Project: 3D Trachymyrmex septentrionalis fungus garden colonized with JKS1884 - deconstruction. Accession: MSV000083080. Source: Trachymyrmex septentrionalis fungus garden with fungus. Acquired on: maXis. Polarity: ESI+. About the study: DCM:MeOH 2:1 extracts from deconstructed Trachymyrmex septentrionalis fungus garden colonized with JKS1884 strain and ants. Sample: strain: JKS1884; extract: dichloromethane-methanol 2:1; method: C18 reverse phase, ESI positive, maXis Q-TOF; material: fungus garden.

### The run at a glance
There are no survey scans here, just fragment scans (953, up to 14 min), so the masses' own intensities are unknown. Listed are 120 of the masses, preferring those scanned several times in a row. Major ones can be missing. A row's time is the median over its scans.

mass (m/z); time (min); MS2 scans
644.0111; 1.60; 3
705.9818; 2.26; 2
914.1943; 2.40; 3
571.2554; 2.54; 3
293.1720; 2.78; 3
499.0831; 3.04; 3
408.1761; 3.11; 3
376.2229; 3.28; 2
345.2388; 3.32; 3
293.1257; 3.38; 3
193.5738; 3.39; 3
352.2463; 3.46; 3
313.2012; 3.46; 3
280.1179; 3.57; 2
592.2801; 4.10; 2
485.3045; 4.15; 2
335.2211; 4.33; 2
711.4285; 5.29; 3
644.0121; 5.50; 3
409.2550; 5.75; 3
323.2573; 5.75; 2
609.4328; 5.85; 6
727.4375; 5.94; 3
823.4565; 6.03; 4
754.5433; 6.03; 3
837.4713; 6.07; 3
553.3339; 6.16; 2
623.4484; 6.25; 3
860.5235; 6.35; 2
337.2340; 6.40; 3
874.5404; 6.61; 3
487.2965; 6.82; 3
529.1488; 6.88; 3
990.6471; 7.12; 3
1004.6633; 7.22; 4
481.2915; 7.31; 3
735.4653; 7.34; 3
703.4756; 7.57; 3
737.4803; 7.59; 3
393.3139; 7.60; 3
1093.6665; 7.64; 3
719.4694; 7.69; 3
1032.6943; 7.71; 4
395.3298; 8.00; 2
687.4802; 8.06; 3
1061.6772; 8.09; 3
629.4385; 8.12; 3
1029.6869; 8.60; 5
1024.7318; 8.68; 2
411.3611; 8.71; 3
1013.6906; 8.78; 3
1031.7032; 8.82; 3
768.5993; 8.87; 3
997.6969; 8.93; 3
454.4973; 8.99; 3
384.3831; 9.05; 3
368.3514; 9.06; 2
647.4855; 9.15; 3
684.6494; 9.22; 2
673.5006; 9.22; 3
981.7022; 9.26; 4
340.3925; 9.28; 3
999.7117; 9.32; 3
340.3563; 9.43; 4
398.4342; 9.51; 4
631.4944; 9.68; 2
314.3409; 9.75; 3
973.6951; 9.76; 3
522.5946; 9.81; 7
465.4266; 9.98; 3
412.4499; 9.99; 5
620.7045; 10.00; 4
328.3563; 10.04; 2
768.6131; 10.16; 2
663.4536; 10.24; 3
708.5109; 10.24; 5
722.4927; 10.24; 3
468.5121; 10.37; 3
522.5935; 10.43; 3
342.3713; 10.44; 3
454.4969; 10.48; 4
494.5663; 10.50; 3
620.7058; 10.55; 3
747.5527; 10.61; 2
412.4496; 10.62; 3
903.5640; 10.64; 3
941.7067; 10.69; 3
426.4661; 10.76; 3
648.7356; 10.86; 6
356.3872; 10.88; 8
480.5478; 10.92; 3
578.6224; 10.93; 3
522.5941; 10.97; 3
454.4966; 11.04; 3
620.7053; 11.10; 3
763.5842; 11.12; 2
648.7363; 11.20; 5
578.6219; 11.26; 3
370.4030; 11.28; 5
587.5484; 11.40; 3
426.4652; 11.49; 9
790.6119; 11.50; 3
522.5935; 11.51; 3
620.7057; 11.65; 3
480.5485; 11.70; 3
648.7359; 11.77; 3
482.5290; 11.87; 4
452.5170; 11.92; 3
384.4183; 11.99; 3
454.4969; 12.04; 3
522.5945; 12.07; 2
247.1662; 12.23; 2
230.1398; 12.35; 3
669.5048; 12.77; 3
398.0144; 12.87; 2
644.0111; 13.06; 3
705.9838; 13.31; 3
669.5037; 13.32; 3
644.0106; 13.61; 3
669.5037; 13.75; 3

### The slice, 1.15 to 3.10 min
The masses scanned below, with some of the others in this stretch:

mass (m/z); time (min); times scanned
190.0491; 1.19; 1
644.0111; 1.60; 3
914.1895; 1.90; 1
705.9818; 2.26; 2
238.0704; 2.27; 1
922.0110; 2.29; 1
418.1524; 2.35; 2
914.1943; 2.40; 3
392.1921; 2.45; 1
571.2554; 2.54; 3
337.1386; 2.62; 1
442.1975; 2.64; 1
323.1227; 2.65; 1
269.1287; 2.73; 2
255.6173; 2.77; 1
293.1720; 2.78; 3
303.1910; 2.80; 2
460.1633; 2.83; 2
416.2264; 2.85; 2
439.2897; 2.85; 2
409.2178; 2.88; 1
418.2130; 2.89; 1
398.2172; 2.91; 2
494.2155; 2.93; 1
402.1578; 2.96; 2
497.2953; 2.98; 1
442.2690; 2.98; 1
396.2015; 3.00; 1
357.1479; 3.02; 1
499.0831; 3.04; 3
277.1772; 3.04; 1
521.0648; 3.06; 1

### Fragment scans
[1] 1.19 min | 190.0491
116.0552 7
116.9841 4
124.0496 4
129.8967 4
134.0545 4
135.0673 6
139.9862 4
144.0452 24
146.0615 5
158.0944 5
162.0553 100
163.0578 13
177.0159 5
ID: Tentative composition C10H8NO3+. This spectrum alone may not be enough to confirm it.
Peak formulas, by exact mass:
162.0553 C9H8NO2+
144.0452 C9H6NO+
Possible structures for C10H7NO3 [M+H]+ (probability):
Kynurenic acid, O=C(O)c1cc(=O)c2ccccc2[nH]1 0.18
8-hydroxy-2-quinolinecarboxylic acid, O=C(O)c1ccc2cccc(O)c2n1 0.05
something else 0.77

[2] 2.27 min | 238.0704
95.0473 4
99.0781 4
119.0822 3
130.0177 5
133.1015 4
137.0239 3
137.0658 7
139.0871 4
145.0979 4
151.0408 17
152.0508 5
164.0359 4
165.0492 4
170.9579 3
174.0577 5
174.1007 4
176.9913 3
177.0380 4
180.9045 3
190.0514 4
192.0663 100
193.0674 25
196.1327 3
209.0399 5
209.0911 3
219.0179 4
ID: C11H12NO5+; most likely C11H11NO5 as [M+H]+. No structure assigned. A better scan would help confirm this.
Peak formulas, by exact mass:
192.0663 C10H10NO3+

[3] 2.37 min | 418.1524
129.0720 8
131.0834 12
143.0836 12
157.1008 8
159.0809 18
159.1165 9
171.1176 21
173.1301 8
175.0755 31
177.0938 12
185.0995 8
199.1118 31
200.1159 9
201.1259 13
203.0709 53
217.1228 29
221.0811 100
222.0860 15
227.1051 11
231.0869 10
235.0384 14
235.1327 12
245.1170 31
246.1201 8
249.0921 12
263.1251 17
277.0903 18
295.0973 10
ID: Small ions: 171.1176 C13H15+, 159.1165 C12H15+, 157.1008 C12H13+. No confident formula. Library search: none.

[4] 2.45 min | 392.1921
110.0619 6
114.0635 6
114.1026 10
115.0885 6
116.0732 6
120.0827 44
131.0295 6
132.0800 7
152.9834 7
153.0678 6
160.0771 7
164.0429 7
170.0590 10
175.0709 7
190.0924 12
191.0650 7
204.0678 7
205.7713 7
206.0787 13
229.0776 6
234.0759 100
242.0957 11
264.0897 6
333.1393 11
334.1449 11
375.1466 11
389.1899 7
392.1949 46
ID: C18H26N5O5+; most likely C18H25N5O5 as [M+H]+. No structure assigned. Class: Carboxylic acids and derivatives.
Peak formulas, by exact mass:
392.1949 precursor
234.0759 C12H12NO4+
229.0776 C16H9N2+
206.0787 C6H12N3O5+
175.0709 C6H11N2O4+
170.0590 C9H6N4+•
132.0800 C9H10N+
114.1026 C5H12N3+
Possible structures for C18H25N5O5 [M+H]+ (probability):
Estatin A, N=C(N)NCCCCNC(=O)C(Cc1ccccc1)NC(=O)C1OC1C(=O)O 0.48
NCCCCN=C(N)NC(=O)C(Cc1ccccc1)NC(=O)C1OC1C(=O)O 0.08
something else 0.44

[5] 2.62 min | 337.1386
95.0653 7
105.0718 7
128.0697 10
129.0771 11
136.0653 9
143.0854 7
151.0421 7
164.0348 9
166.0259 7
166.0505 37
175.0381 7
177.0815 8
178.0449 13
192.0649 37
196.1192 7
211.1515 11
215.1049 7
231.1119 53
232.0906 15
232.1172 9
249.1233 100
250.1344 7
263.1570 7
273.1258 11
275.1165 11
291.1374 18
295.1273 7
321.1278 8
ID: Tentative composition C16H21N2O6+.
Peak formulas, by exact mass:
275.1165 C15H17NO4+•
249.1233 C13H17N2O3+
231.1119 C13H15N2O2+
192.0649 C10H10NO3+
166.0505 C8H8NO3+
164.0348 C8H6NO3+
143.0854 C11H11+

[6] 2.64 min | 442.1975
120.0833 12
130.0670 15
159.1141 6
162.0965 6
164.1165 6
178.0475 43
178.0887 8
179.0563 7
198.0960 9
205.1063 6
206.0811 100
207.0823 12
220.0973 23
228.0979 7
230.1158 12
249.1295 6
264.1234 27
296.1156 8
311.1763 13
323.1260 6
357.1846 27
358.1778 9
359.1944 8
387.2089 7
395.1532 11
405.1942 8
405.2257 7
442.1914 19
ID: Tentative composition C23H28N3O6+.
Peak formulas, by exact mass:
358.1778 C19H24N3O4+
323.1260 C15H19N2O6+
311.1763 C19H23N2O2+
264.1234 C14H18NO4+
228.0979 C9H14N3O4+
220.0973 C12H14NO3+
206.0811 C11H12NO3+
179.0563 C6H11O6+
Possible structures for C23H27N3O6 [M+H]+ (probability):
CCN(CC(=O)O)c1ccc(C(=O)OCC(=O)N2CCN(c3ccccc3O)CC2)cc1 (in silico) 0.11
something else 0.89

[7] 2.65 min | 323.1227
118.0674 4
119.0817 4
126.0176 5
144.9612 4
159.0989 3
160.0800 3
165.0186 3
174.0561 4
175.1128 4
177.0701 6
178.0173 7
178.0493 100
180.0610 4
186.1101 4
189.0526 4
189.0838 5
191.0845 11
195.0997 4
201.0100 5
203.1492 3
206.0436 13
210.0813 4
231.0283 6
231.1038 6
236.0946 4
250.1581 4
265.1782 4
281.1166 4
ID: C15H19N2O6+; most likely C15H18N2O6 as [M+H]+. No structure assigned.
Peak formulas, by exact mass:
231.0283 C12H7O5+
178.0493 C9H8NO3+
177.0701 C14H9+
119.0817 C4H11N2O2+

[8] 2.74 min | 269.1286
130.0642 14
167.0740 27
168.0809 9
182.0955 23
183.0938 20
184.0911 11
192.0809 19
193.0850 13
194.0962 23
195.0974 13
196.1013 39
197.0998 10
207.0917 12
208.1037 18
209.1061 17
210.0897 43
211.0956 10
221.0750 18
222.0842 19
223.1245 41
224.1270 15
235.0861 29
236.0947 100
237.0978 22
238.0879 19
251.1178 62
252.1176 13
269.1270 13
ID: Precursor loses H2O to 251.1178, CH5N to 238.0879, CH2O2 to 223.1245, C2H5NO2 to 194.0962. No confident formula. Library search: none.

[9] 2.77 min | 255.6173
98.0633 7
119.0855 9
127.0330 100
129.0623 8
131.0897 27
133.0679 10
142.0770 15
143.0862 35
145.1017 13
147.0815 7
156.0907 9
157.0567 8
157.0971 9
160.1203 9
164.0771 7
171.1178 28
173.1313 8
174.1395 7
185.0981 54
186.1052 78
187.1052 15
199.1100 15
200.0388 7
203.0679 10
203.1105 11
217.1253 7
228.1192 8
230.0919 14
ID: No confident formula. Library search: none.

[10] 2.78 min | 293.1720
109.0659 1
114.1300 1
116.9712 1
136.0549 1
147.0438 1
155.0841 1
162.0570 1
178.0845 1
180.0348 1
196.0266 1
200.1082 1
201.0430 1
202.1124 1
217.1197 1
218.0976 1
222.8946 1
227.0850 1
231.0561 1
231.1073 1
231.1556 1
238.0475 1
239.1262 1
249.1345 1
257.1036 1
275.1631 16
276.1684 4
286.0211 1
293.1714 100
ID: C15H26NaO4+; most likely C15H26O4 as [M+Na]+. No structure assigned.
Peak formulas, by exact mass:
293.1714 precursor
275.1631 C15H24NaO3+
239.1262 C11H20NaO4+
217.1197 C12H18NaO2+
109.0659 C7H9O+

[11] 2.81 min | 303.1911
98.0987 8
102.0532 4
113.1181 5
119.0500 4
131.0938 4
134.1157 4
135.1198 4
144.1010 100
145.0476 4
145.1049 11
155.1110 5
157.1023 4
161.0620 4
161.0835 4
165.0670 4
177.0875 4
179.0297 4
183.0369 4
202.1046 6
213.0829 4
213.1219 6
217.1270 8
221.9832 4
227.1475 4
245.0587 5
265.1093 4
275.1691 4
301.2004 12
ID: Tentative composition C14H27N2O5+. A better scan would help confirm this.

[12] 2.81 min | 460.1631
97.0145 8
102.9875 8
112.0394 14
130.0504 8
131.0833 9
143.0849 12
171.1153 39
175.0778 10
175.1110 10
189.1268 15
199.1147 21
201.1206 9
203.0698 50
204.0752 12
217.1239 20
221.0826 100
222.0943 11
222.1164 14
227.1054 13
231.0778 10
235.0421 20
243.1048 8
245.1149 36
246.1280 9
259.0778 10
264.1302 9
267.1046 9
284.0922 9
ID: Small ions: 143.0849 C11H11+, 130.0504 C5H8NO3+, 112.0394 C5H6NO2+. No confident formula. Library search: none.

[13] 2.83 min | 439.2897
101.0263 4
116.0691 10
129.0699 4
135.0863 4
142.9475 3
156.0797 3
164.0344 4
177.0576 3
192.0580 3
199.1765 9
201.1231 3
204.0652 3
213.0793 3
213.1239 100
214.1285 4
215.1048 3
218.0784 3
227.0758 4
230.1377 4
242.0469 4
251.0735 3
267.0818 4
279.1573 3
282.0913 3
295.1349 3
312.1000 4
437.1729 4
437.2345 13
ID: Tentative composition C22H39N4O5+.
Peak formulas, by exact mass:
213.1239 C10H17N2O3+
164.0344 C8H6NO3+
Possible structures for C22H38N4O5 [M+H]+ (probability):
CCC(C)C(N)C(=O)NC(CC(C)C)C(=O)N1CCCC1C(=O)N1CCCC1C(=O)O 0.20
CCC(C)C(NC(=O)C(N)CC(C)C)C(=O)N1CCCC1C(=O)N1CCCC1C(=O)O (in silico) 0.03
CCC(C)C(N)C(=O)NC(C(=O)N1CCCC1C(=O)N1CCCC1C(=O)O)C(C)CC (in silico) 0.03
CC(C)CC(N)C(=O)NC(CC(C)C)C(=O)N1CCCC1C(=O)N1CCCC1C(=O)O (in silico) 0.03
something else 0.71

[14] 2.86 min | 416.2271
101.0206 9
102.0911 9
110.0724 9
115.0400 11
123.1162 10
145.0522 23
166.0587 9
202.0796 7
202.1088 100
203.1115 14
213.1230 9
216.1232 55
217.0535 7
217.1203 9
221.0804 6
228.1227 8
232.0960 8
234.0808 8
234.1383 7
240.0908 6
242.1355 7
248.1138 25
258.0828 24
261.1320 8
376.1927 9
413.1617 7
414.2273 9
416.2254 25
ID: C20H34NO8+; most likely C20H33NO8 as [M+H]+. No structure assigned. A better scan would help confirm this.
Peak formulas, by exact mass:
416.2254 precursor
248.1138 C10H18NO6+
228.1227 C11H18NO4+
221.0804 C12H13O4+
216.1232 C10H18NO4+
202.1088 C9H16NO4+
145.0522 C9H7NO+•
123.1162 C9H15+
115.0400 C5H7O3+
102.0911 C5H12NO+

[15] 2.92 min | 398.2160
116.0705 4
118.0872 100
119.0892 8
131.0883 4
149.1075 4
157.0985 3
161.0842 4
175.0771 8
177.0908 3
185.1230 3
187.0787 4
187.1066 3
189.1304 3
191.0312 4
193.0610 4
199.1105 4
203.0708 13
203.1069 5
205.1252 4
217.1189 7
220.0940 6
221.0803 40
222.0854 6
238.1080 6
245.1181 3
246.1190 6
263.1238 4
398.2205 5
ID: Tentative composition C20H32NO7+.
Peak formulas, by exact mass:
398.2205 precursor
238.1080 C12H16NO4+
221.0803 C12H13O4+
203.1069 C13H15O2+
203.0708 C12H11O3+
118.0872 C5H12NO2+

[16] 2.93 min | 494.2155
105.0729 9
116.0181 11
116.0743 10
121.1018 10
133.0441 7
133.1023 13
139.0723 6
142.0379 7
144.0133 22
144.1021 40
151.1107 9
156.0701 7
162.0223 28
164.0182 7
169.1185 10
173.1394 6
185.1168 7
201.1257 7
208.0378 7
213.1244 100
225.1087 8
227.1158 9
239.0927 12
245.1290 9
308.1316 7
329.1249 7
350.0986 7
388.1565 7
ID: Tentative composition C20H36N3O9S+. A better scan would help confirm this.
Peak formulas, by exact mass:
329.1249 C15H21O8+
245.1290 C14H17N2O2+
239.0927 C12H15O5+
225.1087 C7H17N2O6+
213.1244 C10H17N2O3+
208.0378 C5H10N3O4S+
185.1168 C10H17O3+
162.0223 C5H8NO3S+
144.1021 C7H14NO2+
139.0723 C3H11N2O4+
133.1023 C10H13+
133.0441 C4H9N2OS+
121.1018 C9H13+
105.0729 C5H13S+

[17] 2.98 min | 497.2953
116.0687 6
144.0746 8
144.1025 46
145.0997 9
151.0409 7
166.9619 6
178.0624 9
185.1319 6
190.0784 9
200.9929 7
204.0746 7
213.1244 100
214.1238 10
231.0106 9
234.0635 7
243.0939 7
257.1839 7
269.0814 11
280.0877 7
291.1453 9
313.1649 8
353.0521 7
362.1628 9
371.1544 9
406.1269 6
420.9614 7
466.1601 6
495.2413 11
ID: C24H41N4O7+; most likely C24H40N4O7 as [M+H]+. No structure assigned. Class: Polypeptides. A better scan would help confirm this.
Peak formulas, by exact mass:
313.1649 C16H25O6+
243.0939 C5H15N4O7+
214.1238 C14H16NO+
213.1244 C10H17N2O3+
185.1319 C14H17+
144.1025 C7H14NO2+

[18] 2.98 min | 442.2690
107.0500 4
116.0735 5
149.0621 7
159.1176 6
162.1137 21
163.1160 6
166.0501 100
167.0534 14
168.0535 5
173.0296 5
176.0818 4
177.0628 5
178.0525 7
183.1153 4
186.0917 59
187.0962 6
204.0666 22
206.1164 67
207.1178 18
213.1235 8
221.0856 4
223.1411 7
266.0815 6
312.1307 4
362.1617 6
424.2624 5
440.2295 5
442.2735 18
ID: Small ions: 162.1137 C7H16NO3+, 159.1176 C12H15+. No confident formula. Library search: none.

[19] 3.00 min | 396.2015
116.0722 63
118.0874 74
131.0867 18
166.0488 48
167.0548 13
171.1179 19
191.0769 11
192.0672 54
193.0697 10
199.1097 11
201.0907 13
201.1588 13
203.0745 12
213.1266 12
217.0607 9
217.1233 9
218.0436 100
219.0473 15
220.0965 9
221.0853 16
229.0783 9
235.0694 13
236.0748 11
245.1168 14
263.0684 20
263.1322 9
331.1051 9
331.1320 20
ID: Tentative composition C20H30NO7+.

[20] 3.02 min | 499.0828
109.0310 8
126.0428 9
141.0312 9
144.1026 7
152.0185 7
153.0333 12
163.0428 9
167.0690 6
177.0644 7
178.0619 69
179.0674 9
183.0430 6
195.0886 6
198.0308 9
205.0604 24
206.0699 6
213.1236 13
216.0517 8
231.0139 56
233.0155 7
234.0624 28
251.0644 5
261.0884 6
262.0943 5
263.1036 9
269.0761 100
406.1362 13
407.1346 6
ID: Likely calcium adduct ion: CaC16H24N2O12Na+.

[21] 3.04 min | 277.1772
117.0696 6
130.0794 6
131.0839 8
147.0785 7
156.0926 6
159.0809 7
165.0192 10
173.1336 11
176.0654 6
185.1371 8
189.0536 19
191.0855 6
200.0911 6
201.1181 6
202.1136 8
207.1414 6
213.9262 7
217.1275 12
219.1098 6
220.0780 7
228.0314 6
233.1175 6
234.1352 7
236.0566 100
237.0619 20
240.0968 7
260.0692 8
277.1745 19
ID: No confident formula. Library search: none.

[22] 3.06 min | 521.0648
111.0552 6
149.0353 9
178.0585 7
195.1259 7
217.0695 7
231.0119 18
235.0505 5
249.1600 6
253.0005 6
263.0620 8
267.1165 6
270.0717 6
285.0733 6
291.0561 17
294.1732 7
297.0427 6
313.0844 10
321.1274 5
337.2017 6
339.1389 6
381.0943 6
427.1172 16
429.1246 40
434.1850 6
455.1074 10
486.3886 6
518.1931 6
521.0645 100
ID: Small ions: 111.0552 C5H7N2O+. No confident formula. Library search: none.

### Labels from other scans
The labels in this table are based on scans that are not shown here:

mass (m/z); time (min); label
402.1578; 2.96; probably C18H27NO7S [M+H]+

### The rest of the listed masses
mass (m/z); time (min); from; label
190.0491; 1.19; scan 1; tentatively C10H8NO3+
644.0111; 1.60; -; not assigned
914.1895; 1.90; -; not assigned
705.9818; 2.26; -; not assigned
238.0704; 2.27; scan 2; probably C11H11NO5 [M+H]+
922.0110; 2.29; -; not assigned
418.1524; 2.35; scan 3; not assigned
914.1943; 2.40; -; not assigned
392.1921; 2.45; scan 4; probably C18H25N5O5 [M+H]+
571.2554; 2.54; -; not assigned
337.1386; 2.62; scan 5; tentatively C16H21N2O6+
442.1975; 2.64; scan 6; tentatively C23H28N3O6+
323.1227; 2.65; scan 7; probably C15H18N2O6 [M+H]+
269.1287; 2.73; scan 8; not assigned
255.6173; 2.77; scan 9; not assigned
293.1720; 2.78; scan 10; probably C15H26O4 [M+Na]+
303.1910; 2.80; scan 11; tentatively C14H27N2O5+
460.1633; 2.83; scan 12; not assigned
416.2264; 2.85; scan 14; probably C20H33NO8 [M+H]+
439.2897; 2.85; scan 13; tentatively C22H39N4O5+
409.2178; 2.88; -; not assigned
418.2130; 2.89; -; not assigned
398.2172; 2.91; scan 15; tentatively C20H32NO7+
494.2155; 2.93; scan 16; tentatively C20H36N3O9S+
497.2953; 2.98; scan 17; probably C24H40N4O7 [M+H]+
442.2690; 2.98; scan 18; not assigned
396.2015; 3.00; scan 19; tentatively C20H30NO7+
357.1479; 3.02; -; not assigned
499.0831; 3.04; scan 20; probably a calcium adduct ion
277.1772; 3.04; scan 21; not assigned
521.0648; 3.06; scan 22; not assigned